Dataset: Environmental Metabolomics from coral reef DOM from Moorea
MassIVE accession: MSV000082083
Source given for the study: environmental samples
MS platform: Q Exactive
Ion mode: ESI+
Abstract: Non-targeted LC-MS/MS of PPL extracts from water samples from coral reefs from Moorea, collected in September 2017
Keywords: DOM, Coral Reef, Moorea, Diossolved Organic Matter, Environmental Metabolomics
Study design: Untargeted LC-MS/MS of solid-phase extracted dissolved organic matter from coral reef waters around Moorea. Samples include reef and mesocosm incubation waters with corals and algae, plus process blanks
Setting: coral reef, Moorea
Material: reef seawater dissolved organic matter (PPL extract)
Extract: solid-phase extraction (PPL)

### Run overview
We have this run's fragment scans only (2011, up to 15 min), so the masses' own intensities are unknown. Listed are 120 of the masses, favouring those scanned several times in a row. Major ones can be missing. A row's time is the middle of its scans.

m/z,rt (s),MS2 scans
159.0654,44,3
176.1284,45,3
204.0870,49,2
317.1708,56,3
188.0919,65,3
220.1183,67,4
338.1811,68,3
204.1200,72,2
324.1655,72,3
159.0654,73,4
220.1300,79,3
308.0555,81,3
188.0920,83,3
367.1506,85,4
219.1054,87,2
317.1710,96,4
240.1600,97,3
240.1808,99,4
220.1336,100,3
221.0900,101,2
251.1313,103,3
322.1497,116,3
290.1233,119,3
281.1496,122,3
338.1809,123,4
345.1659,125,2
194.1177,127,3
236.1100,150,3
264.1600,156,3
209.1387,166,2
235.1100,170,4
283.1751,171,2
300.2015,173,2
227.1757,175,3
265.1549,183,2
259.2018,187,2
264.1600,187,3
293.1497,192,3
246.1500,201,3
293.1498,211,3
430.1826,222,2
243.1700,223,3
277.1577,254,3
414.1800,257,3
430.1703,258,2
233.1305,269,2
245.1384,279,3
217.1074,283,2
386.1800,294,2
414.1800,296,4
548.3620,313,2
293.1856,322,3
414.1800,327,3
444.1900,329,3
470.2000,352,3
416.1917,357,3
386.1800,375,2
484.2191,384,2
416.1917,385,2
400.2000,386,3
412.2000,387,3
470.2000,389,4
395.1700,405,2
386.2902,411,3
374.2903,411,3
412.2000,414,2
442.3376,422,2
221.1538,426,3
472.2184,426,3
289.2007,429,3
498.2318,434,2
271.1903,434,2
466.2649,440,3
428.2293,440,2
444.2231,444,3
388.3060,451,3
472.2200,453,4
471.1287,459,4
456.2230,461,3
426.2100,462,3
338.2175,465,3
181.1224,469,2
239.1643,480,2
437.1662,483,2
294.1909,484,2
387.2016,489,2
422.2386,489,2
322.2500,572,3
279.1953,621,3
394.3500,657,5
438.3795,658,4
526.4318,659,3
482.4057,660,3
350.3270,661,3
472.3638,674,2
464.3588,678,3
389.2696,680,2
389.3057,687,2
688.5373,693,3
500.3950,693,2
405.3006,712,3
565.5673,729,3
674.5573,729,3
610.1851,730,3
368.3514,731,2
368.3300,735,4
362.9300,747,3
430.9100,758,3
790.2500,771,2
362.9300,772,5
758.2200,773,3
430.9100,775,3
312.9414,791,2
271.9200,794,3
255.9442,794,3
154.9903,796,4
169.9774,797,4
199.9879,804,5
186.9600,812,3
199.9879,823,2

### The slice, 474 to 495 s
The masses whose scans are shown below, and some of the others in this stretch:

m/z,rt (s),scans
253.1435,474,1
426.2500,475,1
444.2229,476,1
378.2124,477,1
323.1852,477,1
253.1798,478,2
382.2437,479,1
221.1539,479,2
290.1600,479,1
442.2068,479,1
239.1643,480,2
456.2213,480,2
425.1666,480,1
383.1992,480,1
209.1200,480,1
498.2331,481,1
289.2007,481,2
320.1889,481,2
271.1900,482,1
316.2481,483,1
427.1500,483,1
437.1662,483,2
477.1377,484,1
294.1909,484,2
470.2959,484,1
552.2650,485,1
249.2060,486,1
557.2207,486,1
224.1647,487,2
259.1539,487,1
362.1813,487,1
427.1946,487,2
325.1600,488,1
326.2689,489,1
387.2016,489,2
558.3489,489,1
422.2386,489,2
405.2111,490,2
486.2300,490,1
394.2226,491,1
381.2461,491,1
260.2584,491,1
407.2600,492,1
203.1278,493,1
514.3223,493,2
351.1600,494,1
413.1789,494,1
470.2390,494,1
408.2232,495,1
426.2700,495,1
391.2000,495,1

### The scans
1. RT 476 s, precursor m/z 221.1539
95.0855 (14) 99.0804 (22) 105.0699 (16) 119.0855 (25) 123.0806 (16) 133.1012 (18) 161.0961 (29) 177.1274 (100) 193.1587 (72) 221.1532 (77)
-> Ion formula C14H21O2+; adduct and structure open. (p = 1.00).
Peaks: 95.0855 C7H11+; 99.0804 C6H11O+; 105.0699 C8H9+; 119.0855 C9H11+; 123.0806 C8H11O+ (C6H10O lost); 133.1012 C10H13+ (C4H8O2 lost); 161.0961 C11H13O+ (C3H8O lost); 177.1274 C12H17O+ (C2H4O lost); 193.1587 C13H21O+ (CO lost); 221.1532 C14H21O2+ precursor

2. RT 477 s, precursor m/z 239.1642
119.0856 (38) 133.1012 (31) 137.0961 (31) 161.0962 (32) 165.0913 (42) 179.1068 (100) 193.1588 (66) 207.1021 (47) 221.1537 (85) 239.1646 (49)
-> Likely formula C14H22O3 ([M+H]+, ion C14H23O3+). (p = 0.87).
Peaks: 119.0856 C9H11+; 133.1012 C10H13+; 137.0961 C9H13O+; 161.0962 C11H13O+; 165.0913 C10H13O2+ (C4H10O lost); 179.1068 C11H15O2+ (C3H8O lost); 193.1588 C13H21O+ (CH2O2 lost); 221.1537 C14H21O2+ (H2O lost); 239.1646 C14H23O3+ precursor

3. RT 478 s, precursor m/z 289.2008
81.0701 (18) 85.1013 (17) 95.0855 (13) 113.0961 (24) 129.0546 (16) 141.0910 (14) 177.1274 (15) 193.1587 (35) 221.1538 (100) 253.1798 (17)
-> Likely formula C15H28O5 ([M+H]+, ion C15H29O5+). (p = 1.00).
Peaks: 81.0701 C6H9+; 85.1013 C6H13+; 95.0855 C7H11+; 113.0961 C7H13O+; 129.0546 C6H9O3+; 141.0910 C8H13O2+; 177.1274 C12H17O+; 193.1587 C13H21O+; 221.1538 C14H21O2+; 253.1798 C15H25O3+ (2 H2O lost)

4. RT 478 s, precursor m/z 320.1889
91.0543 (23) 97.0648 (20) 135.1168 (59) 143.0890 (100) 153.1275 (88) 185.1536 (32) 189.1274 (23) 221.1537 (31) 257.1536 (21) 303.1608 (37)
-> Ion formula C15H30NO4S+; adduct and structure open. (p = 0.91).
Peaks: 91.0543 C7H7+; 97.0648 C6H9O+; 135.1168 C10H15+; 143.0890 C8H15S+; 153.1275 C10H17O+; 185.1536 C11H21O2+; 189.1274 C13H17O+; 221.1537 C14H21O2+

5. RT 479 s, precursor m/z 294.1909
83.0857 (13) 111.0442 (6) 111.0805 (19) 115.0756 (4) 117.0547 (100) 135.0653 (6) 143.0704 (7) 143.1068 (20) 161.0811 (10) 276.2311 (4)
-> Likely formula C13H24O6 ([M+NH4]+, ion C13H28NO6+). A better scan would help confirm this. (p = 0.78).
Peaks: 83.0857 C6H11+; 111.0442 C6H7O2+; 111.0805 C7H11O+; 115.0756 C6H11O2+; 117.0547 C5H9O3+; 135.0653 C5H11O4+; 143.0704 C7H11O3+; 143.1068 C8H15O2+; 161.0811 C7H13O4+

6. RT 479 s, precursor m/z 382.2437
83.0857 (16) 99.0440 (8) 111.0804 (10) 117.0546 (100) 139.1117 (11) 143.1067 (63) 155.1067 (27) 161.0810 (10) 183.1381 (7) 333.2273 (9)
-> Likely formula C17H32O8 ([M+NH4]+, ion C17H36NO8+). (p = 0.93).
Peaks: 83.0857 C6H11+; 99.0440 C5H7O2+; 111.0804 C7H11O+; 117.0546 C5H9O3+; 139.1117 C9H15O+; 143.1067 C8H15O2+; 155.1067 C9H15O2+; 161.0810 C7H13O4+; 183.1381 C11H19O2+

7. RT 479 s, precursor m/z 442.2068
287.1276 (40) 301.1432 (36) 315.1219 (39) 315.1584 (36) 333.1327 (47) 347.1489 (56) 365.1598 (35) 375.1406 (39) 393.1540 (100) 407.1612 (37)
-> Likely formula C21H28O9 ([M+NH4]+, ion C21H32NO9+). (p = 0.97).
Peaks: 301.1432 C18H21O4+; 315.1584 C19H23O4+; 333.1327 C18H21O6+; 347.1489 C19H23O6+; 365.1598 C19H25O7+ (C2H7NO2 lost); 393.1540 C20H25O8+

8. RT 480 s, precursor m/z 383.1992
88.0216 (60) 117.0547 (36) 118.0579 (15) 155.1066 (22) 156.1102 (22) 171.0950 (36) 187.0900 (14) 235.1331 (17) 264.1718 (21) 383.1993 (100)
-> Low-mass fragments fit 155.1066 C9H15O2+, 117.0547 C5H9O3+. No formula scored well. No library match.

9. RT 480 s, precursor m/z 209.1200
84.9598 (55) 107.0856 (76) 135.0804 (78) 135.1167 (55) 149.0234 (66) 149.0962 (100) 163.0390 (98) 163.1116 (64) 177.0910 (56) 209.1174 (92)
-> No formula scored well. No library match.

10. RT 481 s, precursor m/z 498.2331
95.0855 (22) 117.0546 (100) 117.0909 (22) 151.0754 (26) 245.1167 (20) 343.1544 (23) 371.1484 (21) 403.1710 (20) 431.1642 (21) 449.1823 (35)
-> Ion formula probably C24H36NO10+. A better scan would help confirm this. (p = 0.78).
Peaks: 95.0855 C7H11+; 117.0546 C5H9O3+; 117.0909 C6H13O2+; 151.0754 C9H11O2+; 245.1167 C15H17O3+; 371.1484 C21H23O6+

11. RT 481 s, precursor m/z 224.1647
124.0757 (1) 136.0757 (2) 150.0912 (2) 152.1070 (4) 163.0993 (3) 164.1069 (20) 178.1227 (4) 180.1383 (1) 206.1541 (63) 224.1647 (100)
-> Likely formula C13H21NO2 ([M+H]+, ion C13H22NO2+). (p = 0.86).
Peaks: 152.1070 C9H14NO+ (C4H8O lost); 164.1069 C10H14NO+ (C3H8O lost); 178.1227 C11H16NO+ (C2H6O lost); 206.1541 C13H20NO+ (H2O lost); 224.1647 C13H22NO2+ precursor

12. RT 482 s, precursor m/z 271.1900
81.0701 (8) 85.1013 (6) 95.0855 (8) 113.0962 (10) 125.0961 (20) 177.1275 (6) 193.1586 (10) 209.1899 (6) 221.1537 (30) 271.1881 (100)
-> Comes out with scan 3, and the two masses fit one molecule, C15H28O5, as [M+H]+ there and [M+H-H2O]+ here. So this ion is probably C15H27O4+.
Peaks: 81.0701 C6H9+; 85.1013 C6H13+; 95.0855 C7H11+; 113.0962 C7H13O+; 125.0961 C8H13O+; 177.1275 C12H17O+; 193.1586 C13H21O+ (C2H6O3 lost); 209.1899 C14H25O+ (CH2O3 lost); 221.1537 C14H21O2+; 271.1881 C15H27O4+ precursor

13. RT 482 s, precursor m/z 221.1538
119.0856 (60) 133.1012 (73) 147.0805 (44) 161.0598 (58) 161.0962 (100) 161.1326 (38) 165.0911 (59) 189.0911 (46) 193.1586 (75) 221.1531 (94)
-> Elutes with scan 2, and together they fit one molecule, C14H22O3, as [M+H]+ there and [M+H-H2O]+ here. The ion is then C14H21O2+.
Peaks: 119.0856 C9H11+; 133.1012 C10H13+ (C4H8O2 lost); 147.0805 C10H11O+ (C4H10O lost); 161.0962 C11H13O+ (C3H8O lost); 161.1326 C12H17+ (C2H4O2 lost); 165.0911 C10H13O2+ (C4H8 lost); 193.1586 C13H21O+ (CO lost); 221.1531 C14H21O2+ precursor

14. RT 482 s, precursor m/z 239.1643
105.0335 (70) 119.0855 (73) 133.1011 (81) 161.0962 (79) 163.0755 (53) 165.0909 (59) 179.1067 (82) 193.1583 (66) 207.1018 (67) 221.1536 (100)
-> Likely formula C14H22O3 ([M+H]+, ion C14H23O3+). (p = 0.87).
Peaks: 105.0335 C7H5O+; 119.0855 C9H11+; 133.1011 C10H13+; 161.0962 C11H13O+; 165.0909 C10H13O2+ (C4H10O lost); 179.1067 C11H15O2+ (C3H8O lost); 193.1583 C13H21O+ (CH2O2 lost); 221.1536 C14H21O2+ (H2O lost)

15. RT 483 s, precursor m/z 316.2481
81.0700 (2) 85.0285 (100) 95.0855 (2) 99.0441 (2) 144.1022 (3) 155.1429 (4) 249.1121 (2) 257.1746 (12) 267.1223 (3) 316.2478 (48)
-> CAR 10:0, C17H33NO4, [M+H]+; acylcarnitine by its class-specific fragments. The spectrum gives chain length, not branching or attachment site.
Peaks: 85.0285 C4H5O2+; 155.1429 C10H19O+; 257.1746 C14H25O4+ (C3H9N lost); 316.2478 C17H34NO4+ precursor

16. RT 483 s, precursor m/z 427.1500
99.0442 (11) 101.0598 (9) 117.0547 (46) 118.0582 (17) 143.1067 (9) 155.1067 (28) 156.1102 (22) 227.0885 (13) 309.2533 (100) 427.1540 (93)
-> Low-mass fragments fit 155.1067 C9H15O2+, 143.1067 C8H15O2+, 117.0547 C5H9O3+, 101.0598 C5H9O2+, 99.0442 C5H7O2+. No formula scored well. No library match.

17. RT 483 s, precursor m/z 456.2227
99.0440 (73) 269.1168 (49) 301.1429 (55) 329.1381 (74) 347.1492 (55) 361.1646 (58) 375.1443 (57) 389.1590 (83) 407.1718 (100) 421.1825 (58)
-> Likely formula C22H30O9 ([M+NH4]+, ion C22H34NO9+). (p = 0.91).
Peaks: 99.0440 C5H7O2+; 329.1381 C19H21O5+; 347.1492 C19H23O6+; 361.1646 C20H25O6+; 375.1443 C20H23O7+; 389.1590 C21H25O7+

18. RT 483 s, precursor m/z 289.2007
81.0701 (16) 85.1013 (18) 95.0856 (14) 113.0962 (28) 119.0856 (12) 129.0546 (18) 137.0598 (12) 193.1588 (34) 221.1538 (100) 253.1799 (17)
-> Likely formula C15H28O5 ([M+H]+, ion C15H29O5+). (p = 0.99).
Peaks: 81.0701 C6H9+; 85.1013 C6H13+; 95.0856 C7H11+; 113.0962 C7H13O+; 119.0856 C9H11+; 129.0546 C6H9O3+; 137.0598 C8H9O2+; 193.1588 C13H21O+; 221.1538 C14H21O2+; 253.1799 C15H25O3+ (2 H2O lost)

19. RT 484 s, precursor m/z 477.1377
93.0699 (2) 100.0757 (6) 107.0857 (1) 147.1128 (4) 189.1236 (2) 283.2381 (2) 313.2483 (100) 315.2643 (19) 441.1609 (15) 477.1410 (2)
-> Losses from the precursor: HCl to 441.1609. Low-mass fragments fit 100.0757 C5H10NO+. No formula scored well. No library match.

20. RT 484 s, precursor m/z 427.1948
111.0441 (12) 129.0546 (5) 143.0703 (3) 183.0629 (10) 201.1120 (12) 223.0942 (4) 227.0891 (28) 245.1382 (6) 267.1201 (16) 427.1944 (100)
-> Likely formula C19H32O9 ([M+Na]+, ion C19H32NaO9+). (p = 0.97).
Peaks: 111.0441 C6H7O2+; 129.0546 C6H9O3+; 143.0703 C7H11O3+; 183.0629 C7H12NaO4+; 201.1120 C10H17O4+; 223.0942 C10H16NaO4+; 227.0891 C9H16NaO5+; 245.1382 C12H21O5+; 267.1201 C12H20NaO5+; 427.1944 C19H32NaO9+ precursor

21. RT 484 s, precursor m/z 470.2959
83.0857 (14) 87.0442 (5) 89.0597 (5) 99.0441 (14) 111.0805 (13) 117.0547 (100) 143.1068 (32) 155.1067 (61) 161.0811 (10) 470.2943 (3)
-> Likely formula C21H40O10 ([M+NH4]+, ion C21H44NO10+). (p = 0.97).
Peaks: 83.0857 C6H11+; 87.0442 C4H7O2+; 89.0597 C4H9O2+; 99.0441 C5H7O2+; 111.0805 C7H11O+; 117.0547 C5H9O3+; 143.1068 C8H15O2+; 155.1067 C9H15O2+; 161.0811 C7H13O4+; 470.2943 C21H44NO10+ precursor
Candidates for C21H40O10 [M+NH4]+, with the chance of each: 0.10 COC(=O)CCCCCCOCCOCCOCCOCCOCCOCC(=O)OC (in silico); 0.90 not listed

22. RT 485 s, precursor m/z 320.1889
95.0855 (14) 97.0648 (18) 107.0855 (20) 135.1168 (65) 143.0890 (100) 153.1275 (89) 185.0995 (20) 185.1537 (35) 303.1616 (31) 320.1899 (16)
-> Ion formula C15H30NO4S+; adduct and structure open. (p = 0.91).
Peaks: 95.0855 C7H11+; 97.0648 C6H9O+; 107.0855 C8H11+; 135.1168 C10H15+; 143.0890 C8H15S+; 153.1275 C10H17O+; 185.0995 C10H17OS+; 185.1537 C11H21O2+; 320.1899 C15H30NO4S+ precursor

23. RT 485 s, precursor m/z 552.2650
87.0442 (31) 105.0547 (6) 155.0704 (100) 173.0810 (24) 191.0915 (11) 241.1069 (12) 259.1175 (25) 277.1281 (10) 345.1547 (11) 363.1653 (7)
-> [M+NH4]+ of C24H38O13, probably CC(O)CC(=O)OC(C)CC(=O)OC(C)CC(=O)OC(C)CC(=O)OC(C)CC(=O)OC(C)CC(=O)O. (p = 0.76).
Peaks: 87.0442 C4H7O2+; 105.0547 C4H9O3+; 155.0704 C8H11O3+; 173.0810 C8H13O4+; 191.0915 C8H15O5+; 241.1069 C12H17O5+; 259.1175 C12H19O6+; 277.1281 C12H21O7+; 345.1547 C16H25O8+; 363.1653 C16H27O9+
Candidates for C24H38O13 [M+NH4]+, with the chance of each: 0.76 CC(O)CC(=O)OC(C)CC(=O)OC(C)CC(=O)OC(C)CC(=O)OC(C)CC(=O)OC(C)CC(=O)O; 0.24 not listed

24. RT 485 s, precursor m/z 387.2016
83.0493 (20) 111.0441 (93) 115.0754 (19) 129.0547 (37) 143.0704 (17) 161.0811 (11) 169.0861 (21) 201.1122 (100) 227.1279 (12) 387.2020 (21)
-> Comes out with scan 20, and together they fit one molecule, C19H32O9, as [M+Na]+ there and [M+H-H2O]+ here. So this ion is probably C19H31O8+.
Peaks: 83.0493 C5H7O+; 111.0441 C6H7O2+; 115.0754 C6H11O2+; 129.0547 C6H9O3+; 143.0704 C7H11O3+; 161.0811 C7H13O4+; 169.0861 C9H13O3+; 201.1122 C10H17O4+; 227.1279 C12H19O4+; 387.2020 C19H31O8+ precursor

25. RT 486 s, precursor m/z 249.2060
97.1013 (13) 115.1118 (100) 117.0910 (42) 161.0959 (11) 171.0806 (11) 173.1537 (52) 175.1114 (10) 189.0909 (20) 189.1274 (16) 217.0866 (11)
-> Likely formula C13H28O4 ([M+H]+, ion C13H29O4+). (p = 0.99).
Peaks: 97.1013 C7H13+; 115.1118 C7H15O+; 117.0910 C6H13O2+; 173.1537 C10H21O2+ (C3H8O2 lost)

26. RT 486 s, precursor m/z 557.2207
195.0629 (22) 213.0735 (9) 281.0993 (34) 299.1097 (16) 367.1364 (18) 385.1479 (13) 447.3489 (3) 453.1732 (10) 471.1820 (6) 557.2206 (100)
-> Elutes with scan 23, and together they fit one molecule, C24H38O13, as [M+NH4]+ there and [M+Na]+ here. [M+Na]+ of C24H38O13, probably CC(O)CC(=O)OC(C)CC(=O)OC(C)CC(=O)OC(C)CC(=O)OC(C)CC(=O)OC(C)CC(=O)O. (p = 0.77).
Peaks: 195.0629 C8H12NaO4+; 213.0735 C8H14NaO5+; 281.0993 C12H18NaO6+; 299.1097 C12H20NaO7+; 367.1364 C16H24NaO8+; 385.1479 C16H26NaO9+; 453.1732 C20H30NaO10+; 557.2206 C24H38NaO13+ precursor
Candidates for C24H38O13 [M+Na]+, with the chance of each: 0.77 CC(O)CC(=O)OC(C)CC(=O)OC(C)CC(=O)OC(C)CC(=O)OC(C)CC(=O)OC(C)CC(=O)O; 0.23 not listed

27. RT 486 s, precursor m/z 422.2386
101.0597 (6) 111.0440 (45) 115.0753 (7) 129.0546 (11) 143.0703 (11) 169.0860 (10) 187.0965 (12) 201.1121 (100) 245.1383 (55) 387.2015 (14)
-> Elutes with scan 20, and the two masses fit one molecule, C19H32O9, as [M+Na]+ there and [M+NH4]+ here. The ion is then C19H36NO9+.
Peaks: 101.0597 C5H9O2+; 111.0440 C6H7O2+; 115.0753 C6H11O2+; 129.0546 C6H9O3+; 143.0703 C7H11O3+; 169.0860 C9H13O3+; 187.0965 C9H15O4+; 201.1121 C10H17O4+; 245.1383 C12H21O5+; 387.2015 C19H31O8+ (H2O + NH3 lost)

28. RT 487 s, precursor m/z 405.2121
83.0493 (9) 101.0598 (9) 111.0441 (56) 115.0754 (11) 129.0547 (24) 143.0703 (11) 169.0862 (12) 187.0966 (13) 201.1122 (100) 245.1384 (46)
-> Likely formula C19H32O9 ([M+H]+, ion C19H33O9+). (p = 0.98).
Peaks: 83.0493 C5H7O+; 101.0598 C5H9O2+; 111.0441 C6H7O2+; 115.0754 C6H11O2+; 129.0547 C6H9O3+; 143.0703 C7H11O3+; 169.0862 C9H13O3+; 187.0966 C9H15O4+; 201.1122 C10H17O4+; 245.1384 C12H21O5+

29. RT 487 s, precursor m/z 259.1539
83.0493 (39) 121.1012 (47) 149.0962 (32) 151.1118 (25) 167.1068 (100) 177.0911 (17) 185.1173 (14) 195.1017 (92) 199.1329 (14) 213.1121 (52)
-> Likely formula C13H22O5 ([M+H]+, ion C13H23O5+). (p = 0.96).
Peaks: 83.0493 C5H7O+; 121.1012 C9H13+; 149.0962 C10H13O+; 151.1118 C10H15O+; 167.1068 C10H15O2+ (C3H8O3 lost); 177.0911 C11H13O2+; 185.1173 C10H17O3+ (C3H6O2 lost); 195.1017 C11H15O3+; 199.1329 C11H19O3+ (C2H4O2 lost); 213.1121 C11H17O4+ (C2H6O lost)
Candidates for C13H22O5 [M+H]+, with the chance of each: 0.14 dimethyl 4-oxoundecanedioate, COC(=O)CCCCCCC(=O)CCC(=O)OC; 0.86 not listed

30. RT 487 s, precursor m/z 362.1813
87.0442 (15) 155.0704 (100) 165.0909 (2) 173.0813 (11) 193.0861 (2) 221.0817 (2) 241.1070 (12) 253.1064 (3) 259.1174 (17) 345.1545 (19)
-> Tentatively CC1CC(=O)OC(C)CC(=O)OC(C)CC(=O)OC(C)CC(=O)O1 (C16H24O8, [M+NH4]+). (p = 0.59).
Peaks: 87.0442 C4H7O2+; 155.0704 C8H11O3+; 173.0813 C8H13O4+; 241.1070 C12H17O5+; 259.1174 C12H19O6+; 345.1545 C16H25O8+ (NH3 lost)
Candidates for C16H24O8 [M+NH4]+, with the chance of each: 0.59 CC1CC(=O)OC(C)CC(=O)OC(C)CC(=O)OC(C)CC(=O)O1; 0.41 not listed

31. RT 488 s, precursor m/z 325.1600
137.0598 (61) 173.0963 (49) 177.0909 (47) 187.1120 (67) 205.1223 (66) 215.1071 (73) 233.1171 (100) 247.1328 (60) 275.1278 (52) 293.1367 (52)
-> Reads as calcium adduct ion (CaC12H31NO4S+). (p = 0.52)

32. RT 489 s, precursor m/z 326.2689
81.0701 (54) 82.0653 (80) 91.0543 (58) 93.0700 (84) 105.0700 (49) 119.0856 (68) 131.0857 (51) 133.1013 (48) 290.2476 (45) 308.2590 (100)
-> Ion formula C19H36NO3+; adduct and structure open. (p = 1.00).
Peaks: 81.0701 C6H9+; 82.0653 C5H8N+; 91.0543 C7H7+; 93.0700 C7H9+; 105.0700 C8H9+; 119.0856 C9H11+; 131.0857 C10H11+; 133.1013 C10H13+; 290.2476 C19H32NO+ (2 H2O lost); 308.2590 C19H34NO2+ (H2O lost)

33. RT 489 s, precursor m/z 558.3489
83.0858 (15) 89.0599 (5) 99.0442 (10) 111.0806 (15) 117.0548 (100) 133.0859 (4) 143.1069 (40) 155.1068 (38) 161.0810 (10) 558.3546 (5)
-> Likely formula C25H48O12 ([M+NH4]+, ion C25H52NO12+). (p = 0.98).
Peaks: 83.0858 C6H11+; 89.0599 C4H9O2+; 99.0442 C5H7O2+; 111.0806 C7H11O+; 117.0548 C5H9O3+; 133.0859 C6H13O3+; 143.1069 C8H15O2+; 155.1068 C9H15O2+; 161.0810 C7H13O4+; 558.3546 C25H52NO12+ precursor

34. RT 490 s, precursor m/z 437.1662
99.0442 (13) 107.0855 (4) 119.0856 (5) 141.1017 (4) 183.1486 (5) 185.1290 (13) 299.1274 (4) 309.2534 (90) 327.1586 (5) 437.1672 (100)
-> Low-mass fragments fit 119.0856 C9H11+, 99.0442 C5H7O2+. No formula scored well. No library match.

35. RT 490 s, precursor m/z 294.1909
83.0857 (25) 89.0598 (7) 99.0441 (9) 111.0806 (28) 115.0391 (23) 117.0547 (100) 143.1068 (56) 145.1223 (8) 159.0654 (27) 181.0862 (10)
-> Likely formula C13H24O6 ([M+NH4]+, ion C13H28NO6+). (p = 0.80).
Peaks: 83.0857 C6H11+; 89.0598 C4H9O2+; 99.0441 C5H7O2+; 111.0806 C7H11O+; 115.0391 C5H7O3+; 117.0547 C5H9O3+; 143.1068 C8H15O2+; 145.1223 C8H17O2+; 159.0654 C7H11O4+; 181.0862 C10H13O3+

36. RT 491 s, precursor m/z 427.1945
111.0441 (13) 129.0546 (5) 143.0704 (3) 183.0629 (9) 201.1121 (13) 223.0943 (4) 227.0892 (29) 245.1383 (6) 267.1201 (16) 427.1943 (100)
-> Appears at about the same time as scan 28, and the two masses fit one molecule, C19H32O9, as [M+H]+ there and [M+Na]+ here. That would make the ion C19H32NaO9+.
Peaks: 111.0441 C6H7O2+; 129.0546 C6H9O3+; 143.0704 C7H11O3+; 183.0629 C7H12NaO4+; 201.1121 C10H17O4+; 223.0943 C10H16NaO4+; 227.0892 C9H16NaO5+; 245.1383 C12H21O5+; 267.1201 C12H20NaO5+; 427.1943 C19H32NaO9+ precursor

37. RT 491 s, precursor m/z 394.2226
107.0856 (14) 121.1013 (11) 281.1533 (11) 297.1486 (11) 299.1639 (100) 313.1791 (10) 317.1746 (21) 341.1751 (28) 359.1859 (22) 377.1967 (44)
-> Likely formula C21H28O6 ([M+NH4]+, ion C21H32NO6+). (p = 1.00).
Peaks: 107.0856 C8H11+; 121.1013 C9H13+; 281.1533 C19H21O2+; 297.1486 C19H21O3+; 299.1639 C19H23O3+; 313.1791 C20H25O3+; 317.1746 C19H25O4+ (C2H7NO2 lost); 341.1751 C21H25O4+ (2 H2O + NH3 lost); 359.1859 C21H27O5+ (H2O + NH3 lost); 377.1967 C21H29O6+ (NH3 lost)

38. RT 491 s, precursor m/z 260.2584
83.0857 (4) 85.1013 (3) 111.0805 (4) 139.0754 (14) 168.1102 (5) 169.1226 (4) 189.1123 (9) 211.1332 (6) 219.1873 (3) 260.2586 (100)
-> Low-mass fragments fit 85.1013 C6H13+. No formula scored well. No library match.

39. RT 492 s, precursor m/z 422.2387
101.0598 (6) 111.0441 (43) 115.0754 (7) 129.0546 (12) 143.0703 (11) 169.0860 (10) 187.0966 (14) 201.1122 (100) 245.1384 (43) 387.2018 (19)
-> Comes out with scan 20, and the two masses fit one molecule, C19H32O9, as [M+Na]+ there and [M+NH4]+ here. That would make the ion C19H36NO9+.
Peaks: 101.0598 C5H9O2+; 111.0441 C6H7O2+; 115.0754 C6H11O2+; 129.0546 C6H9O3+; 143.0703 C7H11O3+; 169.0860 C9H13O3+; 187.0966 C9H15O4+; 201.1122 C10H17O4+; 245.1384 C12H21O5+; 387.2018 C19H31O8+ (H2O + NH3 lost)

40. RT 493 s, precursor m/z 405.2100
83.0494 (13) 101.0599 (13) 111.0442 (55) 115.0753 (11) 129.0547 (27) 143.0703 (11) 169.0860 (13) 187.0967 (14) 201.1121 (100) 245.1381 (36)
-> Low-mass fragments fit 169.0860 C9H13O3+, 143.0703 C7H11O3+, 129.0547 C6H9O3+, 115.0753 C6H11O2+, 111.0442 C6H7O2+, 101.0599 C5H9O2+, 83.0494 C5H7O+. No formula scored well. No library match.

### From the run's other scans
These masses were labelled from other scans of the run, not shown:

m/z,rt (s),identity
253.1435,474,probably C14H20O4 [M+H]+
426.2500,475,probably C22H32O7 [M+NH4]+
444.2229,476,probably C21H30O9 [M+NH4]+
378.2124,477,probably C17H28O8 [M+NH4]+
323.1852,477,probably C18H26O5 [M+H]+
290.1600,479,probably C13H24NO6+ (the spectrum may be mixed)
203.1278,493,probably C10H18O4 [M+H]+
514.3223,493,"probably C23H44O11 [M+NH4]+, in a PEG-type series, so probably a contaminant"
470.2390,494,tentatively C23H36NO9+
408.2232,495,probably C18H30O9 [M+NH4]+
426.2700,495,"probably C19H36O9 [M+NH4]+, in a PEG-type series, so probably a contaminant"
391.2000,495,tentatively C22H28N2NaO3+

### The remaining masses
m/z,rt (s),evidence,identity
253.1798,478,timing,probably [M+H-2H2O]+ of the molecule that gives 289.2007 (C15H28O5)
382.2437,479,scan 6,"probably C17H32O8 [M+NH4]+, in a PEG-type series, so probably a contaminant"
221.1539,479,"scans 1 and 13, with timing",probably [M+H-H2O]+ of the molecule that gives 239.1643 (C14H22O3)
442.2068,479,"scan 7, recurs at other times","probably C21H28O9 [M+NH4]+ (perhaps background, or a peak's tail)"
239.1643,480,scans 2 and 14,probably C14H22O3 [M+H]+
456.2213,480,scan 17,probably C22H30O9 [M+NH4]+
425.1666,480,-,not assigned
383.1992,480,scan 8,not assigned
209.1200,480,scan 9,not assigned
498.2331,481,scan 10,tentatively C24H36NO10+
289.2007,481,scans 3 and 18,probably C15H28O5 [M+H]+
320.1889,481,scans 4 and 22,C15H30NO4S+
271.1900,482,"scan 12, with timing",probably [M+H-H2O]+ of the molecule that gives 289.2007 (C15H28O5)
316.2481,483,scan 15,"CAR 10:0, C17H33NO4 [M+H]+"
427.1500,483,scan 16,not assigned
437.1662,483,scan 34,not assigned
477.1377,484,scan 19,not assigned
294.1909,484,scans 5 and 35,"probably C13H24O6 [M+NH4]+, in a PEG-type series, so probably a contaminant"
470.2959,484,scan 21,"probably C21H40O10 [M+NH4]+, in a PEG-type series, so probably a contaminant"
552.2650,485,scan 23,"likely CC(O)CC(=O)OC(C)CC(=O)OC(C)CC(=O)OC(C)CC(=O)OC(C)CC(=O)OC(C)CC(=O)O, C24H38O13 [M+NH4]+, usually a lab contaminant"
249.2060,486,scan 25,probably C13H28O4 [M+H]+
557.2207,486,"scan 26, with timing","probably [M+Na]+ of the molecule that gives 552.2650 (C24H38O13), usually a lab contaminant"
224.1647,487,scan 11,probably C13H21NO2 [M+H]+
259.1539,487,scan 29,probably C13H22O5 [M+H]+
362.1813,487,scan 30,"tentatively CC1CC(=O)OC(C)CC(=O)OC(C)CC(=O)OC(C)CC(=O)O1, C16H24O8 [M+NH4]+"
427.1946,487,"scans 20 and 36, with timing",probably [M+Na]+ of the molecule that gives 405.2111 (C19H32O9)
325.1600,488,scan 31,probably a calcium adduct ion
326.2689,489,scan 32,C19H36NO3+
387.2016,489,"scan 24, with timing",probably [M+H-H2O]+ of the molecule that gives 405.2111 (C19H32O9)
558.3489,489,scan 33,"probably C25H48O12 [M+NH4]+, in a PEG-type series, so probably a contaminant"
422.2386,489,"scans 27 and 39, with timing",probably [M+NH4]+ of the molecule that gives 405.2111 (C19H32O9)
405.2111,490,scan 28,probably C19H32O9 [M+H]+
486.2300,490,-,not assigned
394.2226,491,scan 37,probably C21H28O6 [M+NH4]+
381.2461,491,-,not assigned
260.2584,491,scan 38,not assigned
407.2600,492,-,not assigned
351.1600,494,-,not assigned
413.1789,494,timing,probably [M+Na]+ of the molecule that gives 408.2232 (C18H30O9)

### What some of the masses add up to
- At 480 s, 2 masses probably come from one molecule, C14H22O3: 239.1643 [M+H]+ and 221.1539 [M+H-H2O]+.
- At 481 s, 3 masses probably come from one molecule, C15H28O5: 289.2007 [M+H]+, 271.1900 [M+H-H2O]+ and 253.1798 [M+H-2H2O]+.
- At 485 s, 2 masses probably come from one molecule, likely CC(O)CC(=O)OC(C)CC(=O)OC(C)CC(=O)OC(C)CC(=O)OC(C)CC(=O)OC(C)CC(=O)O (C24H38O13), usually a lab contaminant: 552.2650 [M+NH4]+ and 557.2207 [M+Na]+.
- At 490 s, 4 masses probably come from one molecule, C19H32O9: 405.2111 [M+H]+, 427.1946 [M+Na]+, 422.2386 [M+NH4]+ and 387.2016 [M+H-H2O]+.
- At 495 s, 2 masses probably come from one molecule, C18H30O9: 408.2232 [M+NH4]+ and 413.1789 [M+Na]+.